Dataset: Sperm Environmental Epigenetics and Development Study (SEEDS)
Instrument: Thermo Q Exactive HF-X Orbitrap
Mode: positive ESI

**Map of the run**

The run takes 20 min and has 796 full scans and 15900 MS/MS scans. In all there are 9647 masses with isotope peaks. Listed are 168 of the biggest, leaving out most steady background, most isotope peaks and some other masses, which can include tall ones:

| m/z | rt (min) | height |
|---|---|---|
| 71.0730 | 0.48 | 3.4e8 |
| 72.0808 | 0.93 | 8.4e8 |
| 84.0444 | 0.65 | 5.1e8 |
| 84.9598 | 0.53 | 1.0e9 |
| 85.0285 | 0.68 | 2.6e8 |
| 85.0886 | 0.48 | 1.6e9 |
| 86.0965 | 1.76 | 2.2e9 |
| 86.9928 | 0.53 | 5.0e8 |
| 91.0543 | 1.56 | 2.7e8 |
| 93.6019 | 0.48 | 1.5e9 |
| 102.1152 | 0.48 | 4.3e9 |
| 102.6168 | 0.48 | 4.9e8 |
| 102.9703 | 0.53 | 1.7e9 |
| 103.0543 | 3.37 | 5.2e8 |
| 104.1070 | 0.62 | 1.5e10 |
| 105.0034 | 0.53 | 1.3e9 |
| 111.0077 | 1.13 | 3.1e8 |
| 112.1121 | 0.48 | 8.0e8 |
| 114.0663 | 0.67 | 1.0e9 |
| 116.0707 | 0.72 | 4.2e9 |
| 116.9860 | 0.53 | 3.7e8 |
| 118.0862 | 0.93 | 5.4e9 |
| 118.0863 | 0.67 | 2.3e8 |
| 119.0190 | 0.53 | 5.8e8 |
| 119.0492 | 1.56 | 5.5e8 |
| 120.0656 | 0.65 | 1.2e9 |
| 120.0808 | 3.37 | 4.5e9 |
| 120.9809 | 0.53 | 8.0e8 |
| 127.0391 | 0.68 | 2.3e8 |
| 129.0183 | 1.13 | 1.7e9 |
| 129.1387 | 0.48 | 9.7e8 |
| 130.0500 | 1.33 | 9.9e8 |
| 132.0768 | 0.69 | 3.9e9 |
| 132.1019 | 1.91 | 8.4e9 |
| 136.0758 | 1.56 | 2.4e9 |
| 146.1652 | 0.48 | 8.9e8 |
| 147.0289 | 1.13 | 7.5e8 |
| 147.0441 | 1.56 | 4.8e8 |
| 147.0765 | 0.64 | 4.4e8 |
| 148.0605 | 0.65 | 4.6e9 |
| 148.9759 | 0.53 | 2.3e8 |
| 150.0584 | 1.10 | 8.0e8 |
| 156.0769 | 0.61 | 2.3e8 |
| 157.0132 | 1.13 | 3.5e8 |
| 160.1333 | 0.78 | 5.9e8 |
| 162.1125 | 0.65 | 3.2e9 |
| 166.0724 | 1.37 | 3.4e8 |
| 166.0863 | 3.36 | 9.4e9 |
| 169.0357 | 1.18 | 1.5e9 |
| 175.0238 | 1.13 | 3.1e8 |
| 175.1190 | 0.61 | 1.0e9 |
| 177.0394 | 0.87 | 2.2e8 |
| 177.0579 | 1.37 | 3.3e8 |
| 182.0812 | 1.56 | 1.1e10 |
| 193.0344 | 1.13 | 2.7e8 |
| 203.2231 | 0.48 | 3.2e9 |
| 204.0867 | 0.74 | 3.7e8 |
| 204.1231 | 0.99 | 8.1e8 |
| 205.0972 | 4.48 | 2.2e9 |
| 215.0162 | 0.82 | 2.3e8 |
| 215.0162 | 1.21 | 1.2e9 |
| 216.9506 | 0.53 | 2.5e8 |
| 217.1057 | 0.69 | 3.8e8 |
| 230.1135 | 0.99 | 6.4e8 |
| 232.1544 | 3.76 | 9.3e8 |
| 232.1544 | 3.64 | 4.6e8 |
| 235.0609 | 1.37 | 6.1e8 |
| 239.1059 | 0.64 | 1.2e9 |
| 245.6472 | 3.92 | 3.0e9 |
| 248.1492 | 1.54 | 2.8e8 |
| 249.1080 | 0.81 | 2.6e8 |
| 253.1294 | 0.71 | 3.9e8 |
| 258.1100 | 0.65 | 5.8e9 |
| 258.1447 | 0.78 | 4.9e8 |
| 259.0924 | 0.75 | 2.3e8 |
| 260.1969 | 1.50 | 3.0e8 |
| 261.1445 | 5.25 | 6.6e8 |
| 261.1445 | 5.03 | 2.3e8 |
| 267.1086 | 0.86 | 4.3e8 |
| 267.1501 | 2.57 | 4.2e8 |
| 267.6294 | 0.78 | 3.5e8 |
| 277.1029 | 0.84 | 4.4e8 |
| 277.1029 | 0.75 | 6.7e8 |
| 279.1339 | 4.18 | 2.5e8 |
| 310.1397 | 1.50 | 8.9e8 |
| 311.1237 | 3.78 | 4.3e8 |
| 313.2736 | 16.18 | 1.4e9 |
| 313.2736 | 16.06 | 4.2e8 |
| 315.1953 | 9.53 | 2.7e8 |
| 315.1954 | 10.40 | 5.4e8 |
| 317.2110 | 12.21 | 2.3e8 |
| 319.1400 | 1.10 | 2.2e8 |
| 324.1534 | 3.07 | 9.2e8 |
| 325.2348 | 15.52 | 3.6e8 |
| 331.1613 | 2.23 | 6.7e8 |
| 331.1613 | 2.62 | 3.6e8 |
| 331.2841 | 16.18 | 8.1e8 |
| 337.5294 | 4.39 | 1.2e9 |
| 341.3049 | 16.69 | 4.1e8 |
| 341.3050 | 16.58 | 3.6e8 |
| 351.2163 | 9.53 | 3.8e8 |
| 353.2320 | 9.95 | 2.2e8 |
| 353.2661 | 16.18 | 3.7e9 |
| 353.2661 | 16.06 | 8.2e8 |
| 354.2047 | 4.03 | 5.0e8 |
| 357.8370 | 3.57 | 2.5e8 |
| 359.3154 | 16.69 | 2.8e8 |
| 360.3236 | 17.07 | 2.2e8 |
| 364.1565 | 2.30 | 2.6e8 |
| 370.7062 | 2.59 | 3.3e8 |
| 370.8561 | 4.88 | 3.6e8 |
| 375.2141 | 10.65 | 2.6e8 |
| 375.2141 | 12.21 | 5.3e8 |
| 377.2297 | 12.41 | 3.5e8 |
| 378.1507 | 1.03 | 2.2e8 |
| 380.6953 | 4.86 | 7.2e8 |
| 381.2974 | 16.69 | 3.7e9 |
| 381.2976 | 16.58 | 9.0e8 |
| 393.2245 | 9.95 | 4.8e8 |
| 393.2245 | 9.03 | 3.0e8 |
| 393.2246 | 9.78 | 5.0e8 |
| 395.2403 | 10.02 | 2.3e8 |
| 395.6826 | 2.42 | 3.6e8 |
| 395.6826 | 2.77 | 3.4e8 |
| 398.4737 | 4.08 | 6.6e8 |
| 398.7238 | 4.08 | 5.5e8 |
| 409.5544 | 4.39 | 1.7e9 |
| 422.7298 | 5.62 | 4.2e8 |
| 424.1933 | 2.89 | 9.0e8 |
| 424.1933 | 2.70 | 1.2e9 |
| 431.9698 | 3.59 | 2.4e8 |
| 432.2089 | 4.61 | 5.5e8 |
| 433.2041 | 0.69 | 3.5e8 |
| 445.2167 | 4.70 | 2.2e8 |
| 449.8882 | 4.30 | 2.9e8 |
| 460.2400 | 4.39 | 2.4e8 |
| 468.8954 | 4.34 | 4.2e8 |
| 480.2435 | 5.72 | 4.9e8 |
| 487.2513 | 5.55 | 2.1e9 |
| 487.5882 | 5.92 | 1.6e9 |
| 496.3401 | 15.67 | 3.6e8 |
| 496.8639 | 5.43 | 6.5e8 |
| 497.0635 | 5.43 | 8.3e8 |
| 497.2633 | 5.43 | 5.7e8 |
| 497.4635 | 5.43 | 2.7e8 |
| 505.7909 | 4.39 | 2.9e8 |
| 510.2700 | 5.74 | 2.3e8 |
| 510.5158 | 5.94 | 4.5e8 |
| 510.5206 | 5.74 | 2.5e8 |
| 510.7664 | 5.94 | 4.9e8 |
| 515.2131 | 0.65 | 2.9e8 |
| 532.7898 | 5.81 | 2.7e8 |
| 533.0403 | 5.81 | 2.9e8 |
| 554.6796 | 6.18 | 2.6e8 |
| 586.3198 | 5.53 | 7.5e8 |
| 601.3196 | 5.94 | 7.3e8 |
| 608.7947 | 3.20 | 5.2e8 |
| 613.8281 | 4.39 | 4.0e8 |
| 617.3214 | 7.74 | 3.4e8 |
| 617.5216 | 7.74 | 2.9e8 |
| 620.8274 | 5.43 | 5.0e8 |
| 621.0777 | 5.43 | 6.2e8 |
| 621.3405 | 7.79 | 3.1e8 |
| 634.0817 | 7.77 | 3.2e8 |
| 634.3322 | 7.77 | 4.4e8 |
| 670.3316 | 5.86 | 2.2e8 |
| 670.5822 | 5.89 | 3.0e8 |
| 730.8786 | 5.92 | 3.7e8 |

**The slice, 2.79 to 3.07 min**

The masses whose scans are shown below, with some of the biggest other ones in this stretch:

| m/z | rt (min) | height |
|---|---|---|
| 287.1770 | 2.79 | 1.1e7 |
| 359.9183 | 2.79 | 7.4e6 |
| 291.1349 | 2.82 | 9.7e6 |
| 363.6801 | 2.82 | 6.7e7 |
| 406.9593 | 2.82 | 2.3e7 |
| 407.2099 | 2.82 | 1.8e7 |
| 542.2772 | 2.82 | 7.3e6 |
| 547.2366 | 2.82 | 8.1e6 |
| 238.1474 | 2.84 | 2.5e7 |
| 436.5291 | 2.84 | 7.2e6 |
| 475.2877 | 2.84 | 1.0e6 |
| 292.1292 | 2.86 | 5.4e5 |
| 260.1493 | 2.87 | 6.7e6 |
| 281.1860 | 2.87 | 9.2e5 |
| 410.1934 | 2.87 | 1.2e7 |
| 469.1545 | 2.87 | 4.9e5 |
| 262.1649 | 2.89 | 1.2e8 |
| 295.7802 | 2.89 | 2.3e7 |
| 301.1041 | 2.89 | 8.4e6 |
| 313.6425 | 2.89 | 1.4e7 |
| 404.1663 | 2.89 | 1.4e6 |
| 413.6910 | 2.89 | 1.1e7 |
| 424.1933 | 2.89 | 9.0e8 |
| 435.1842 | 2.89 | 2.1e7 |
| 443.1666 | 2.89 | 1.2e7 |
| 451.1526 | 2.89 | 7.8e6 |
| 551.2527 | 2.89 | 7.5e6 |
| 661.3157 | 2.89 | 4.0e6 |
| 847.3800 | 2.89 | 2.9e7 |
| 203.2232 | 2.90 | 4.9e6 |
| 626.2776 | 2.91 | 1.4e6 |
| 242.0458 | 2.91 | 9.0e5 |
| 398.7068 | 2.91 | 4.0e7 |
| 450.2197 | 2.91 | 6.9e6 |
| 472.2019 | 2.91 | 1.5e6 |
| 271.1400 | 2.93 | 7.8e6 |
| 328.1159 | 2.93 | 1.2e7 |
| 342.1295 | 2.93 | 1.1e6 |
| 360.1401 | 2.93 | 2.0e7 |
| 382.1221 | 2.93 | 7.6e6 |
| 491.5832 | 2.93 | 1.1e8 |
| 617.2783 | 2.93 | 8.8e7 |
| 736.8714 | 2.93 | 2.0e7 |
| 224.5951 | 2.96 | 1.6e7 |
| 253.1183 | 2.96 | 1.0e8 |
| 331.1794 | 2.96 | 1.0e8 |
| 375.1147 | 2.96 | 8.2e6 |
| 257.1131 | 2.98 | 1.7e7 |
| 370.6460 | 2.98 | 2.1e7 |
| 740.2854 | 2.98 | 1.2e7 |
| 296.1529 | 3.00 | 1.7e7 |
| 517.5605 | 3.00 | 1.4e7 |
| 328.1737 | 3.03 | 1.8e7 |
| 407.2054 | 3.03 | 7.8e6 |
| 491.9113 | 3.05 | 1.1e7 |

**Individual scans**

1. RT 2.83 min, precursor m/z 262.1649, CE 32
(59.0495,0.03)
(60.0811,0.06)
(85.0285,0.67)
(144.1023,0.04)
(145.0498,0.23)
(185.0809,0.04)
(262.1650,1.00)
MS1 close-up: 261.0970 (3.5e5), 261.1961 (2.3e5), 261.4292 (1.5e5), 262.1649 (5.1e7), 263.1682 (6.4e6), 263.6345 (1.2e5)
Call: Lipid: CAR 5:0;O (C12H23NO5, [M+H]+).
Fragment ions:
60.0811 C3H10N+
85.0285 C4H5O2+ (C8H19NO3 lost)
144.1023 C7H14NO2+ (C5H10O3 lost)
145.0498 C6H9O4+ (C6H15NO lost)
185.0809 C9H13O4+
262.1650 precursor

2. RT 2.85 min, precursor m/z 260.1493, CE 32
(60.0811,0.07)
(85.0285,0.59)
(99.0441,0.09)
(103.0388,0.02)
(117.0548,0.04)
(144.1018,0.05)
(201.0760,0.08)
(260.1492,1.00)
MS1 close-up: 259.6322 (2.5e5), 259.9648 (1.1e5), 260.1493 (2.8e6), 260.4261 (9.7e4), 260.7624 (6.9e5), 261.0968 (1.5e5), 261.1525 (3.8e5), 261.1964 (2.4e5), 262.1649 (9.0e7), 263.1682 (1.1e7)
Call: acylcarnitine; CAR 5:1;O; C12H21NO5; [M+H]+.
Fragment ions:
60.0811 C3H10N+
85.0285 C4H5O2+ (C8H17NO3 lost)
99.0441 C5H7O2+ (C7H15NO3 lost)
117.0548 C5H9O3+ (C7H13NO2 lost)
144.1018 C7H14NO2+ (C5H8O3 lost)
201.0760 C9H13O5+ (C3H9N lost)
260.1492 precursor

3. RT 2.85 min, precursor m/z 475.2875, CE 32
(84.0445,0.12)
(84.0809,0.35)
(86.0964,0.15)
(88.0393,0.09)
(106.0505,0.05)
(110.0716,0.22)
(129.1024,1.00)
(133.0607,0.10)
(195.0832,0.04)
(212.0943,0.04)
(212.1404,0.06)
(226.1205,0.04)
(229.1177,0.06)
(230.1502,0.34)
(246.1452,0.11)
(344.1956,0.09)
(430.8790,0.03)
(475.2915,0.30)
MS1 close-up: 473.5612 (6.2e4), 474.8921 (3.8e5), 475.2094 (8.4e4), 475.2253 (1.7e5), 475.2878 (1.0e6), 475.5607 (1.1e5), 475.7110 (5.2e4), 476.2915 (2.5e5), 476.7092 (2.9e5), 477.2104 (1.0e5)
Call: Ion C20H39N6O7+, likely [M+H]+ of C20H38N6O7; structure open.
Fragment ions:
84.0445 C4H6NO+
84.0809 C5H10N+
86.0964 C5H12N+
88.0393 C3H6NO2+
106.0505 C3H8NO3+
110.0716 C5H8N3+
129.1024 C6H13N2O+
133.0607 C4H9N2O3+
212.1404 C10H18N3O2+
229.1177 C10H17N2O4+
230.1502 C10H20N3O3+
246.1452 C10H20N3O4+
475.2915 precursor

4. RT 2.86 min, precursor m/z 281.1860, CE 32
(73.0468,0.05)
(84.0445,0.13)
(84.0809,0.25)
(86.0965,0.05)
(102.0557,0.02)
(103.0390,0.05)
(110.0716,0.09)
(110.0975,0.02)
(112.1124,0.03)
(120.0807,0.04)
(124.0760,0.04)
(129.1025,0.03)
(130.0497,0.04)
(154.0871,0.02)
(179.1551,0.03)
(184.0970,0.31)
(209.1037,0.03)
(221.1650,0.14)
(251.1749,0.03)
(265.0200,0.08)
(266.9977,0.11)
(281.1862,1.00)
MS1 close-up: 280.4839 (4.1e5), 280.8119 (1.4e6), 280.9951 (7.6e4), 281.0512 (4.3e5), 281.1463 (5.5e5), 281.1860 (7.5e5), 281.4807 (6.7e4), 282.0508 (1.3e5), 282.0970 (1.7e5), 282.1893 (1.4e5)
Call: Tentative composition C15H25N2O3+. The spectrum may be mixed.
Fragment ions:
84.0445 C4H6NO+ (C11H19NO2 lost)
84.0809 C5H10N+ (C10H15NO3 lost)
86.0965 C5H12N+ (C10H13NO3 lost)
102.0557 C4H8NO2+ (C11H17NO lost)
103.0390 C4H7O3+ (C11H18N2 lost)
110.0975 C7H12N+ (C8H13NO3 lost)
112.1124 C7H14N+ (C8H11NO3 lost)
120.0807 C8H10N+ (C7H15NO3 lost)
124.0760 C7H10NO+ (C8H15NO2 lost)
129.1025 C6H13N2O+ (C9H12O2 lost)
130.0497 C5H8NO3+ (C10H17N lost)
154.0871 C8H12NO2+ (C7H13NO lost)
179.1551 C11H19N2+ (C4H6O3 lost)
184.0970 C9H14NO3+ (C6H11N lost)
221.1650 C13H21N2O+ (C2H4O2 lost)
251.1749 C14H23N2O2+ (CH2O lost)
281.1862 precursor

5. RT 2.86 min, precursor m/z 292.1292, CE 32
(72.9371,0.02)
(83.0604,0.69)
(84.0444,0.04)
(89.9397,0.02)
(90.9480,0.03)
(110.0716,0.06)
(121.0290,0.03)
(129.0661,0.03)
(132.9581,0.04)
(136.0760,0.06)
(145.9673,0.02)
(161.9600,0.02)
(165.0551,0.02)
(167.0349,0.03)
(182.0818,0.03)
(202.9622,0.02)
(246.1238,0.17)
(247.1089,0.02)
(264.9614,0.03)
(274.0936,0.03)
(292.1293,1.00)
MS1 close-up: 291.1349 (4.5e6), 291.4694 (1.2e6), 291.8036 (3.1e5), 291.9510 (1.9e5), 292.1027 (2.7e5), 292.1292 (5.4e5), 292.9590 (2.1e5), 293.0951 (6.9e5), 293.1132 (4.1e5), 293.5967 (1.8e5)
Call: Ion formula C14H18N3O4+; adduct and structure open. Class: Carboxylic acids and derivatives.
Fragment ions:
83.0604 C4H7N2+
84.0444 C4H6NO+
110.0716 C5H8N3+ (C9H10O4 lost)
129.0661 C5H9N2O2+ (C9H9NO2 lost)
136.0760 C8H10NO+ (C6H8N2O3 lost)
167.0349 C8H7O4+ (C6H11N3 lost)
182.0818 C9H12NO3+ (C5H6N2O lost)
246.1238 C13H16N3O2+ (CH2O2 lost)
292.1293 precursor

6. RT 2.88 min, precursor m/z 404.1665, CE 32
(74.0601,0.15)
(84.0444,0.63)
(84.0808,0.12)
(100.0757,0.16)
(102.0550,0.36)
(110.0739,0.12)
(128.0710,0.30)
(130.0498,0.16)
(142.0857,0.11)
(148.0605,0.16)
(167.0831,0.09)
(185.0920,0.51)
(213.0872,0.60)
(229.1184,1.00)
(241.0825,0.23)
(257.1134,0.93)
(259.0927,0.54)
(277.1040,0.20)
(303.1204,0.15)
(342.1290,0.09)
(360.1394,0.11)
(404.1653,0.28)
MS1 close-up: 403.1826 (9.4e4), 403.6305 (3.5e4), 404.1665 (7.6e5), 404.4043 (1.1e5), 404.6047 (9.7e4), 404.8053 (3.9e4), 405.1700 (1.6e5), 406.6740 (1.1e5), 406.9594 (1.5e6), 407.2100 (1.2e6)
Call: Ion C16H26N3O9+, likely [M+H]+ of C16H25N3O9; structure open.
Fragment ions:
74.0601 C3H8NO+
84.0444 C4H6NO+
84.0808 C5H10N+
100.0757 C5H10NO+
102.0550 C4H8NO2+
128.0710 C6H10NO2+
130.0498 C5H8NO3+
142.0857 C7H12NO2+
148.0605 C5H10NO4+
185.0920 C8H13N2O3+
213.0872 C9H13N2O4+ (C7H13NO5 lost)
229.1184 C10H17N2O4+ (C6H9NO5 lost)
241.0825 C10H13N2O5+ (C6H13NO4 lost)
257.1134 C11H17N2O5+ (C5H9NO4 lost)
259.0927 C10H15N2O6+ (C6H11NO3 lost)
277.1040 C10H17N2O7+ (C6H9NO2 lost)
342.1290 C14H20N3O7+ (C2H6O2 lost)
360.1394 C14H22N3O8+ (C2H4O lost)
404.1653 precursor

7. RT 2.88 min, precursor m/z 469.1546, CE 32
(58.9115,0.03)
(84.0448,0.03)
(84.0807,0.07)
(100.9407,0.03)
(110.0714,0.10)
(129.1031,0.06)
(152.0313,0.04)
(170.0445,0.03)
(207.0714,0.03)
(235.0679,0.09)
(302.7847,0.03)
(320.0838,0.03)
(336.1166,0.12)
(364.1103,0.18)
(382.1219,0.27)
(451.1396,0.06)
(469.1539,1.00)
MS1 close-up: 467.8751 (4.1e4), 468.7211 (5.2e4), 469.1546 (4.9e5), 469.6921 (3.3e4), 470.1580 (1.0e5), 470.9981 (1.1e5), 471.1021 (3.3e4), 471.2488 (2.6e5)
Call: Ion C17H26N4NaO10+, likely [M+Na]+ of C17H26N4O10; structure open. This ion alone may not settle the call.
Fragment ions:
84.0448 C4H6NO+
84.0807 C5H10N+
110.0714 C5H8N3+
129.1031 C6H13N2O+
170.0445 C7H8NO4+
235.0679 C6H11N4O6+
336.1166 C13H19N3NaO6+ (C4H7NO4 lost)
382.1219 C14H21N3NaO8+ (C3H5NO2 lost)
469.1539 precursor

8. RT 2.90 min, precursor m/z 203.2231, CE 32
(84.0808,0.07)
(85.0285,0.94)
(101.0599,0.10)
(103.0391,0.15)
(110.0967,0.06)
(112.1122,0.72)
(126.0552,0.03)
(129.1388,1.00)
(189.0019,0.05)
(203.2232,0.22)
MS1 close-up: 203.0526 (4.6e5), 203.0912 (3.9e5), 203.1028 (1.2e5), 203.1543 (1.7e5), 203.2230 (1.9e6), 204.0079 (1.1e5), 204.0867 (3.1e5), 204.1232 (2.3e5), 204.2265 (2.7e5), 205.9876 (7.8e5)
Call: Best structure, with high confidence: Spermine, NCCCNCCCCNCCCN (C10H26N4, [M+H]+). Much of the strong signal is not assigned to this ion.

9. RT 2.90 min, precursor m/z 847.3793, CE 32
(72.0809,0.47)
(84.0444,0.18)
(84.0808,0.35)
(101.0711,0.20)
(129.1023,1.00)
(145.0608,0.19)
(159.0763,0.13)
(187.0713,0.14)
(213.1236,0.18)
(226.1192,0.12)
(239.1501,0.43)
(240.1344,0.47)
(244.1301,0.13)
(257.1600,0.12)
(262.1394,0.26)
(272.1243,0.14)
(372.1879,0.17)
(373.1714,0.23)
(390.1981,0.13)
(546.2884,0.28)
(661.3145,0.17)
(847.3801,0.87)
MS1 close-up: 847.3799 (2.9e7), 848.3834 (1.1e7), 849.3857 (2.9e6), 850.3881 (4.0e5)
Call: Ion C33H55N10O16+, likely [M+H]+ of C33H54N10O16; structure open. Class: Carboxylic acids and derivatives.
Fragment ions:
72.0809 C4H10N+
84.0444 C4H6NO+
84.0808 C5H10N+
101.0711 C4H9N2O+
129.1023 C6H13N2O+
145.0608 C5H9N2O3+
159.0763 C6H11N2O3+
187.0713 C7H11N2O4+
213.1236 C10H17N2O3+
226.1192 C10H16N3O3+
240.1344 C11H18N3O3+
257.1600 C9H19N7O2+•
262.1394 C10H20N3O5+
272.1243 C11H18N3O5+
847.3801 precursor

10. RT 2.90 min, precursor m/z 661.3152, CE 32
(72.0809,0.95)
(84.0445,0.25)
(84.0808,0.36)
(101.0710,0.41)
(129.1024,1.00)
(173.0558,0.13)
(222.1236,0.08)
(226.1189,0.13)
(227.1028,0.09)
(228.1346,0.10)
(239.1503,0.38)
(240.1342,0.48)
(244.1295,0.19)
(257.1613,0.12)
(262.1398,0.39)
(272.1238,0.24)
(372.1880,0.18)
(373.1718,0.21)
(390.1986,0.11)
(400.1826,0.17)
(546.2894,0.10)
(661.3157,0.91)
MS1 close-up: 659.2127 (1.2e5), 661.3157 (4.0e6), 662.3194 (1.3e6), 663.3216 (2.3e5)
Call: Appears at about the same time as scan 9, which has this ion among its fragments, so it may be a piece formed before the scan. Going by this scan only: Ion C26H45N8O12+, likely [M+H]+ of C26H44N8O12; structure open. Class: Carboxylic acids and derivatives.
Ranked candidates for C26H44N8O12 [M+H]+:
CC(C)C(NC(=O)CNC(=O)C(N)CC(=O)O)C(=O)NC(CCC(N)=O)C(=O)NC(CCCCN)C(=O)NC(CC(=O)O)C(=O)O (in silico) (0.11)
none of these (0.89)
Fragment ions:
72.0809 C4H10N+
84.0445 C4H6NO+
84.0808 C5H10N+
101.0710 C4H9N2O+
129.1024 C6H13N2O+
173.0558 C6H9N2O4+
222.1236 C11H16N3O2+
226.1189 C10H16N3O3+
227.1028 C10H15N2O4+
228.1346 C10H18N3O3+
239.1503 C11H19N4O2+
240.1342 C11H18N3O3+
244.1295 C10H18N3O4+
257.1613 C11H21N4O3+
262.1398 C10H20N3O5+
272.1238 C11H18N3O5+
546.2894 C22H40N7O9+ (C4H5NO3 lost)
661.3157 precursor

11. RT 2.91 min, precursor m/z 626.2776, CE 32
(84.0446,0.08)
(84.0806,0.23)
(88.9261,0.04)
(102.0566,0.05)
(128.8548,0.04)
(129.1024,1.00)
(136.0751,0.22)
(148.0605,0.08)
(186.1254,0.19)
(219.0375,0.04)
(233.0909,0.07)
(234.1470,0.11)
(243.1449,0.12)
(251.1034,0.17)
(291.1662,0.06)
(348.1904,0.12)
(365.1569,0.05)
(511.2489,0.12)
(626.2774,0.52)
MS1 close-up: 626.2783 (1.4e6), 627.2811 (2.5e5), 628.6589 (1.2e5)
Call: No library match. No confident formula. Small ions: 148.0605 C5H10NO4+, 129.1024 C6H13N2O+, 84.0806 C5H10N+, 84.0446 C4H6NO+.

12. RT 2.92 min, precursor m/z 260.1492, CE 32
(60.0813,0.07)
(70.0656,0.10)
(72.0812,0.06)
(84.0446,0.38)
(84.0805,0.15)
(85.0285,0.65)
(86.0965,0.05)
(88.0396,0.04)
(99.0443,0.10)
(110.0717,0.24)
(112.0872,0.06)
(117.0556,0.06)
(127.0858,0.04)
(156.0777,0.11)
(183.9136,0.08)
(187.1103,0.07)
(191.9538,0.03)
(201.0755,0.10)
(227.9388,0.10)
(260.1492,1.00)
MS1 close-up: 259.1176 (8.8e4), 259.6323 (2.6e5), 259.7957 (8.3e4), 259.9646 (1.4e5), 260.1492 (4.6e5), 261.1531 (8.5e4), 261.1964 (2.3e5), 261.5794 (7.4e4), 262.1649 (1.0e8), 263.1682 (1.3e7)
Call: Ion formula C12H22NO5+; adduct and structure open. Class: Fatty Acyls. The spectrum may be mixed.
Fragment ions:
60.0813 C3H10N+
70.0656 C4H8N+ (C8H14O5 lost)
72.0812 C4H10N+ (C8H12O5 lost)
84.0446 C4H6NO+ (C8H16O4 lost)
84.0805 C5H10N+ (C7H12O5 lost)
85.0285 C4H5O2+ (C8H17NO3 lost)
86.0965 C5H12N+ (C7H10O5 lost)
88.0396 C3H6NO2+ (C9H16O3 lost)
99.0443 C5H7O2+ (C7H15NO3 lost)
117.0556 C5H9O3+ (C7H13NO2 lost)
201.0755 C9H13O5+ (C3H9N lost)
260.1492 precursor

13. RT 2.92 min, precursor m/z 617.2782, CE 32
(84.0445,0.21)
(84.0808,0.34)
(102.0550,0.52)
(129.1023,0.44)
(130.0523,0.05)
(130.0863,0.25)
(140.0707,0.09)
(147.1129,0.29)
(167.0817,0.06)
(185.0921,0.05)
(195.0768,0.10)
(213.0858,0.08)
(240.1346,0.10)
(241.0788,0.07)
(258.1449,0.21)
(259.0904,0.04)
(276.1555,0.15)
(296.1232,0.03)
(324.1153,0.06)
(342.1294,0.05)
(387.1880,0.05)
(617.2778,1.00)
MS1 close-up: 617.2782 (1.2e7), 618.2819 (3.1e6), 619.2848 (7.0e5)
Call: Ion C25H41N6O12+, likely [M+H]+ of C25H40N6O12; structure open.
Ranked candidates for C25H40N6O12 [M+H]+:
CC(O)C(NC(=O)C1CCC(=O)N1)C(=O)NC(CCC(=O)O)C(=O)NC(CCC(=O)O)C(=O)NC(CCCCN)C(=O)O (in silico) (0.21)
none of these (0.79)
Fragment ions:
84.0445 C4H6NO+
84.0808 C5H10N+
102.0550 C4H8NO2+
129.1023 C6H13N2O+
130.0523 C8H6N2+•
130.0863 C6H12NO2+
140.0707 C7H10NO2+
147.1129 C6H15N2O2+
167.0817 C8H11N2O2+
185.0921 C8H13N2O3+
195.0768 C9H11N2O3+
213.0858 C7H11N5O3+•
240.1346 C11H18N3O3+
241.0788 C5H13N4O7+
258.1449 C11H20N3O4+
276.1555 C11H22N3O5+
324.1153 C9H18N5O8+
342.1294 C14H20N3O7+
387.1880 C16H27N4O7+
617.2778 precursor

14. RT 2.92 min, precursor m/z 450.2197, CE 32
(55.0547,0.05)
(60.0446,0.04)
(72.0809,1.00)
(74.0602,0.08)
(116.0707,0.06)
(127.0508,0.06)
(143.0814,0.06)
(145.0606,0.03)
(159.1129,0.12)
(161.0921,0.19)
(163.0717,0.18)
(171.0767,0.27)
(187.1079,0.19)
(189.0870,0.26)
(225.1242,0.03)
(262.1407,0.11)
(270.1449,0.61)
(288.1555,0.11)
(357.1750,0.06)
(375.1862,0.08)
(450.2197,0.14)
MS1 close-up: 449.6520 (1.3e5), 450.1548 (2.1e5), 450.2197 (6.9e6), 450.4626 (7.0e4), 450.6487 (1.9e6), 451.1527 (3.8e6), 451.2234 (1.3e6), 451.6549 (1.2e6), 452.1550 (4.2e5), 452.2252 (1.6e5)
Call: Ion C17H32N5O9+, likely [M+H]+ of C17H31N5O9; structure open. Class: Polypeptides.
Fragment ions:
55.0547 C4H7+
60.0446 C2H6NO+
72.0809 C4H10N+
74.0602 C3H8NO+
116.0707 C5H10NO2+
127.0508 C5H7N2O2+
143.0814 C6H11N2O2+
159.1129 C7H15N2O2+
161.0921 C6H13N2O3+
163.0717 C5H11N2O4+
171.0767 C7H11N2O3+
187.1079 C8H15N2O3+
189.0870 C7H13N2O4+
262.1407 C10H20N3O5+ (C7H12N2O4 lost)
270.1449 C12H20N3O4+ (C5H12N2O5 lost)
288.1555 C12H22N3O5+ (C5H10N2O4 lost)
450.2197 precursor

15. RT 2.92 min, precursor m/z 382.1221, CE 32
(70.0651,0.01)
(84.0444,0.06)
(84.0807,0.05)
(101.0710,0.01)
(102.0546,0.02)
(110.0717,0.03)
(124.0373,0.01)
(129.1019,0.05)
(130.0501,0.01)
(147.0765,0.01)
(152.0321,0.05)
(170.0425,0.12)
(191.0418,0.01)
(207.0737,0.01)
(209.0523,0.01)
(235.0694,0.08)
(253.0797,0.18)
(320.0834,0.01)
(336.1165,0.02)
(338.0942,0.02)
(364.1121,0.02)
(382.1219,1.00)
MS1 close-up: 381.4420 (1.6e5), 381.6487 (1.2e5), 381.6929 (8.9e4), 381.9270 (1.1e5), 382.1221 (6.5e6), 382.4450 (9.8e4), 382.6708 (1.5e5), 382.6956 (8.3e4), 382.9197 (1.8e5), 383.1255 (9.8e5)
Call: Ion C14H21N3NaO8+, likely [M+Na]+ of C14H21N3O8; structure open.
Ranked candidates for C14H21N3O8 [M+Na]+:
CC(O)C(NC(=O)C1CCC(=O)N1)C(=O)NC(CCC(=O)O)C(=O)O (in silico) (0.15)
CC=C(NC(=O)C(NC=O)C(C)O)C(=O)NC(CCC(=O)O)C(=O)O (in silico) (0.03)
none of these (0.82)
Fragment ions:
70.0651 C4H8N+
84.0444 C4H6NO+
84.0807 C5H10N+
101.0710 C4H9N2O+
102.0546 C4H8NO2+
110.0717 C5H8N3+
124.0373 C4H7NNaO2+
129.1019 C6H13N2O+
130.0501 C5H8NO3+
147.0765 C5H11N2O3+
152.0321 C5H7NNaO3+
170.0425 C5H9NNaO4+
207.0737 C8H12N2NaO3+ (C6H9NO5 lost)
235.0694 C9H12N2NaO4+ (C5H9NO4 lost)
253.0797 C9H14N2NaO5+ (C5H7NO3 lost)
336.1165 C13H19N3NaO6+ (CH2O2 lost)
364.1121 C14H19N3NaO7+ (H2O lost)
382.1219 precursor

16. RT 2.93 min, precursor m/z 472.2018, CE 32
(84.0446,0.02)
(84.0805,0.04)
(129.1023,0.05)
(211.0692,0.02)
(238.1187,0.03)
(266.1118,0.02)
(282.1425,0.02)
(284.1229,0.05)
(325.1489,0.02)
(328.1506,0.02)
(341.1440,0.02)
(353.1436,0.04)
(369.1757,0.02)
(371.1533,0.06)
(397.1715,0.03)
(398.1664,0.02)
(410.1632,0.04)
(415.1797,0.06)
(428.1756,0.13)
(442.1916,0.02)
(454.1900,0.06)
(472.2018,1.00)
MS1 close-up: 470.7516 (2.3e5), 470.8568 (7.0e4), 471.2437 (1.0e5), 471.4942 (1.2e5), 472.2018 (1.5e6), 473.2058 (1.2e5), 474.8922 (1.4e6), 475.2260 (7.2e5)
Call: Comes out with scan 14, and the two masses fit one molecule, C17H31N5O9, as [M+H]+ there and [M+Na]+ here. So this ion is probably C17H31N5NaO9+.
Fragment ions:
84.0446 C4H6NO+
84.0805 C5H10N+
129.1023 C6H13N2O+
211.0692 C7H12N2NaO4+
238.1187 C11H16N3O3+
266.1118 C10H17N3NaO4+
282.1425 C11H21N3NaO4+ (C6H10N2O5 lost)
284.1229 C10H19N3NaO5+ (C7H12N2O4 lost)
328.1506 C14H22N3O6+ (C3H9N2NaO3 lost)
341.1440 C12H22N4NaO6+ (C5H9NO3 lost)
353.1436 C13H22N4NaO6+ (C4H9NO3 lost)
369.1757 C14H26N4NaO6+ (C3H5NO3 lost)
371.1533 C13H24N4NaO7+ (C4H7NO2 lost)
397.1715 C17H25N4O7+
415.1797 C15H28N4NaO8+ (C2H3NO lost)
428.1756 C15H27N5NaO8+ (C2H4O lost)
442.1916 C16H29N5NaO8+ (CH2O lost)
454.1900 C17H29N5NaO8+ (H2O lost)
472.2018 precursor

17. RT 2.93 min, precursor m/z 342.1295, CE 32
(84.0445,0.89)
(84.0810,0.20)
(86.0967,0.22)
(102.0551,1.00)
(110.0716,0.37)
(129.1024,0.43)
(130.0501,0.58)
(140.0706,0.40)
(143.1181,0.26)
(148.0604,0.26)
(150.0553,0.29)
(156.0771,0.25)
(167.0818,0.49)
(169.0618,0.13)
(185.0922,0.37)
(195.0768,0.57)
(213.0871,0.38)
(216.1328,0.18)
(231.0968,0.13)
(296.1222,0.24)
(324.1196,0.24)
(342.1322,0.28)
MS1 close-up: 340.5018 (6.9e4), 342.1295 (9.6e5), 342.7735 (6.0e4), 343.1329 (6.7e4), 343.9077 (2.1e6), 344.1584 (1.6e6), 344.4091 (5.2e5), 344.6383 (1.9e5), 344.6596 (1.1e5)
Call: Elutes with scan 13, which has this ion among its fragments, so it may be a piece formed before the scan. Going by this scan only: Ion formula C14H20N3O7+; adduct and structure open.
Fragment ions:
84.0445 C4H6NO+
84.0810 C5H10N+
86.0967 C5H12N+
102.0551 C4H8NO2+
110.0716 C5H8N3+
129.1024 C6H13N2O+
130.0501 C5H8NO3+
140.0706 C7H10NO2+
143.1181 C7H15N2O+ (C7H5NO6 lost)
148.0604 C5H10NO4+ (C9H10N2O3 lost)
150.0553 C8H8NO2+ (C6H12N2O5 lost)
156.0771 C6H10N3O2+ (C8H10O5 lost)
167.0818 C8H11N2O2+ (C6H9NO5 lost)
169.0618 C7H9N2O3+ (C7H11NO4 lost)
185.0922 C8H13N2O3+ (C6H7NO4 lost)
195.0768 C9H11N2O3+ (C5H9NO4 lost)
213.0871 C9H13N2O4+ (C5H7NO3 lost)
231.0968 C9H15N2O5+ (C5H5NO2 lost)
324.1196 C14H18N3O6+ (H2O lost)
342.1322 precursor

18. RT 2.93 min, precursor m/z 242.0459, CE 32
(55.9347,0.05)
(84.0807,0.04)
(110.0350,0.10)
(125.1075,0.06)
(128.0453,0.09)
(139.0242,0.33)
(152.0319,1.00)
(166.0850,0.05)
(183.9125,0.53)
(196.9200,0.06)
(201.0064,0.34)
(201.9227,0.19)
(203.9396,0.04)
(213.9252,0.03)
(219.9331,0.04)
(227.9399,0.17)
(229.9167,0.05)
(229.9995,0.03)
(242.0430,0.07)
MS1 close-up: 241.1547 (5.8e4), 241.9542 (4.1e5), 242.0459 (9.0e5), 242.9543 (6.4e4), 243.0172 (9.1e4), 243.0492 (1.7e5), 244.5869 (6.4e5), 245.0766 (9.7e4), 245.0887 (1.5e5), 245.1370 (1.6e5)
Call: Ion C8H13NNaO4S+, likely [M+Na]+ of C8H13NO4S; structure open. Class: Carboxylic acids and derivatives. This ion alone may not settle the call.
Fragment ions:
84.0807 C5H10N+ (C3H3NaO4S lost)
152.0319 C5H7NNaO3+ (C3H6OS lost)

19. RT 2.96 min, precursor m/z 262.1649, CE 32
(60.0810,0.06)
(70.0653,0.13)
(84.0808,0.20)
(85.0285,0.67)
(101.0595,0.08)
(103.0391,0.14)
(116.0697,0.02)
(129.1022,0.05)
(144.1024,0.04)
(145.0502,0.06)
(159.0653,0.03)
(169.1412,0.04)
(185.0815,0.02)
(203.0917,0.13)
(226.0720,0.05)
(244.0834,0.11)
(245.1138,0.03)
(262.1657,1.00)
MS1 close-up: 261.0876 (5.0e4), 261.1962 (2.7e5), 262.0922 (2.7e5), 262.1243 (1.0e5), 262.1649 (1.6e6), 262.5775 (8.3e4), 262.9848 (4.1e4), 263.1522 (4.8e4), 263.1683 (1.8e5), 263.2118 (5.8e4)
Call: Level 3: CAR 5:0;O | C12H23NO5 | [M+H]+.
Fragment ions:
60.0810 C3H10N+
70.0653 C4H8N+ (C8H16O5 lost)
84.0808 C5H10N+ (C7H14O5 lost)
85.0285 C4H5O2+ (C8H19NO3 lost)
101.0595 C5H9O2+ (C7H15NO3 lost)
103.0391 C4H7O3+ (C8H17NO2 lost)
144.1024 C7H14NO2+ (C5H10O3 lost)
145.0502 C6H9O4+ (C6H15NO lost)
159.0653 C7H11O4+ (C5H13NO lost)
203.0917 C9H15O5+ (C3H9N lost)
262.1657 precursor

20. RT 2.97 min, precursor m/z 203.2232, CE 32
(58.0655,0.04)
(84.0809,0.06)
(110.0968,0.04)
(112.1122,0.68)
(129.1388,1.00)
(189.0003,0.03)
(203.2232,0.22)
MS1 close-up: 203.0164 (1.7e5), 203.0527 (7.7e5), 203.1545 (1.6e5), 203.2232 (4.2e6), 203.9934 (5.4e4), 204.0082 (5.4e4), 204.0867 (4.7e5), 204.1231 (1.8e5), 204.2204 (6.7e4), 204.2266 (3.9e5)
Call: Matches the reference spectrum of Spermine. Formula C10H26N4, ion [M+H]+, structure NCCCNCCCCNCCCN. (Organic nitrogen compounds / Organonitrogen compounds).
Fragment ions:
58.0655 C3H8N+ (C7H19N3 lost)
84.0809 C5H10N+
129.1388 C7H17N2+ (*CCCCNCCCN)
203.2232 precursor

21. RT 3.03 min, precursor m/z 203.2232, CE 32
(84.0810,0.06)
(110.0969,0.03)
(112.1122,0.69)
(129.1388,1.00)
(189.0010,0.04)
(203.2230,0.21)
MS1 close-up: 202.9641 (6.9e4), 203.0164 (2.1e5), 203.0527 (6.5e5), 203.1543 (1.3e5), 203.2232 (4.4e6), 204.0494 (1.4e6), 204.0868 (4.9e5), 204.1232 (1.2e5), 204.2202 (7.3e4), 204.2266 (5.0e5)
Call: Level 2: Spermine | C10H26N4 | [M+H]+ | NCCCNCCCCNCCCN. (Organic nitrogen compounds > Organonitrogen compounds).
Fragment ions:
84.0810 C5H10N+
129.1388 C7H17N2+ (*CCCCNCCCN)
203.2230 precursor

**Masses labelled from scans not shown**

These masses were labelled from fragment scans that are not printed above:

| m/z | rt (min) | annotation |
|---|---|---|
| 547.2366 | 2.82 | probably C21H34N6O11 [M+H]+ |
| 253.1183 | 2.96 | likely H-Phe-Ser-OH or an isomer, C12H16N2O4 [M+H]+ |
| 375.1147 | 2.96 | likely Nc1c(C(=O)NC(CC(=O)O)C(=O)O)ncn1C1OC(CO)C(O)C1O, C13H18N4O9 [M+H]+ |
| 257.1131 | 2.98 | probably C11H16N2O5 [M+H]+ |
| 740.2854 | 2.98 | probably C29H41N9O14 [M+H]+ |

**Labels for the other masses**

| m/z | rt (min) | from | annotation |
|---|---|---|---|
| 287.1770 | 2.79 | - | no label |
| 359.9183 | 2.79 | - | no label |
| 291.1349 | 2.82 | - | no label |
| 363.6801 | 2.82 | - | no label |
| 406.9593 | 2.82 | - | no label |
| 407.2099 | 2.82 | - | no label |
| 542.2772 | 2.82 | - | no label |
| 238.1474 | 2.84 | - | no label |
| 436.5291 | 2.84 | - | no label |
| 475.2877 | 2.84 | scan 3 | probably C20H38N6O7 [M+H]+ |
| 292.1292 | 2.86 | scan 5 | C14H18N3O4+ |
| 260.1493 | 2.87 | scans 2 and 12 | CAR 5:1;O, C12H21NO5 [M+H]+ |
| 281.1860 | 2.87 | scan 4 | tentatively C15H25N2O3+ (the spectrum may be mixed) |
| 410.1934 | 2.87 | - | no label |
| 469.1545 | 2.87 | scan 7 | probably C17H26N4O10 [M+Na]+ |
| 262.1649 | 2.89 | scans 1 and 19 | CAR 5:0;O, C12H23NO5 [M+H]+ |
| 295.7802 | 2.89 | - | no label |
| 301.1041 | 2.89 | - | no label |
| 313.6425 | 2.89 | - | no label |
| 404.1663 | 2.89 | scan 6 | probably C16H25N3O9 [M+H]+ |
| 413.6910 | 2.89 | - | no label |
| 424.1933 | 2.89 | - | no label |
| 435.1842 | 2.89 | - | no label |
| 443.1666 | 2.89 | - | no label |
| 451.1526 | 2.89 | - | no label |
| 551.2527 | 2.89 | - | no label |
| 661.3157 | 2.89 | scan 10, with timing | C26H45N8O12+, probably an in-source fragment of the molecule that gives 847.3800 (C33H54N10O16) |
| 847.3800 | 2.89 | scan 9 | probably C33H54N10O16 [M+H]+ |
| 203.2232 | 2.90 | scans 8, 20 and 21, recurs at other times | likely Spermine, C10H26N4 [M+H]+ (the spectrum may be mixed) (perhaps background, or a peak's tail) |
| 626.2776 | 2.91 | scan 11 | no label |
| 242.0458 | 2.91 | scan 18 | probably C8H13NO4S [M+Na]+ |
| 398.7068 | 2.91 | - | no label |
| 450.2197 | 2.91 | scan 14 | probably C17H31N5O9 [M+H]+ |
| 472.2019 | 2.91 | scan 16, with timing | probably [M+Na]+ of the molecule that gives 450.2197 (C17H31N5O9) |
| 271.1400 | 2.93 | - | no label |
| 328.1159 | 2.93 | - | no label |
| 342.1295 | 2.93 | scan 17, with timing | C14H20N3O7+, probably an in-source fragment of the molecule that gives 617.2783 (C25H40N6O12) |
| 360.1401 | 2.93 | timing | probably [M+H]+ of the molecule that gives 382.1221 (C14H21N3O8) |
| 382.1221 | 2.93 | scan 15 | probably C14H21N3O8 [M+Na]+ |
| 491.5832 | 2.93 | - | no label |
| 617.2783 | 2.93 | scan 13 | probably C25H40N6O12 [M+H]+ |
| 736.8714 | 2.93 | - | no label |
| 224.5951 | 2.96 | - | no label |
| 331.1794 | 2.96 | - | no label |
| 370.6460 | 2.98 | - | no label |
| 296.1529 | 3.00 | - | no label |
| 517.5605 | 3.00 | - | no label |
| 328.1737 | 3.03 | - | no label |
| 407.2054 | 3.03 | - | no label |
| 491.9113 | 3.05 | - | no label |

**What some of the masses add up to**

- At 2.89 min, 2 masses probably come from one molecule, C33H54N10O16: 847.3800 [M+H]+ and 661.3157 fragment.
- At 2.91 min, 2 masses probably come from one molecule, C17H31N5O9: 450.2197 [M+H]+ and 472.2019 [M+Na]+.
- At 2.93 min, 2 masses probably come from one molecule, C25H40N6O12: 617.2783 [M+H]+ and 342.1295 fragment.
- At 2.93 min, 2 masses probably come from one molecule, C14H21N3O8: 382.1221 [M+Na]+ and 360.1401 [M+H]+.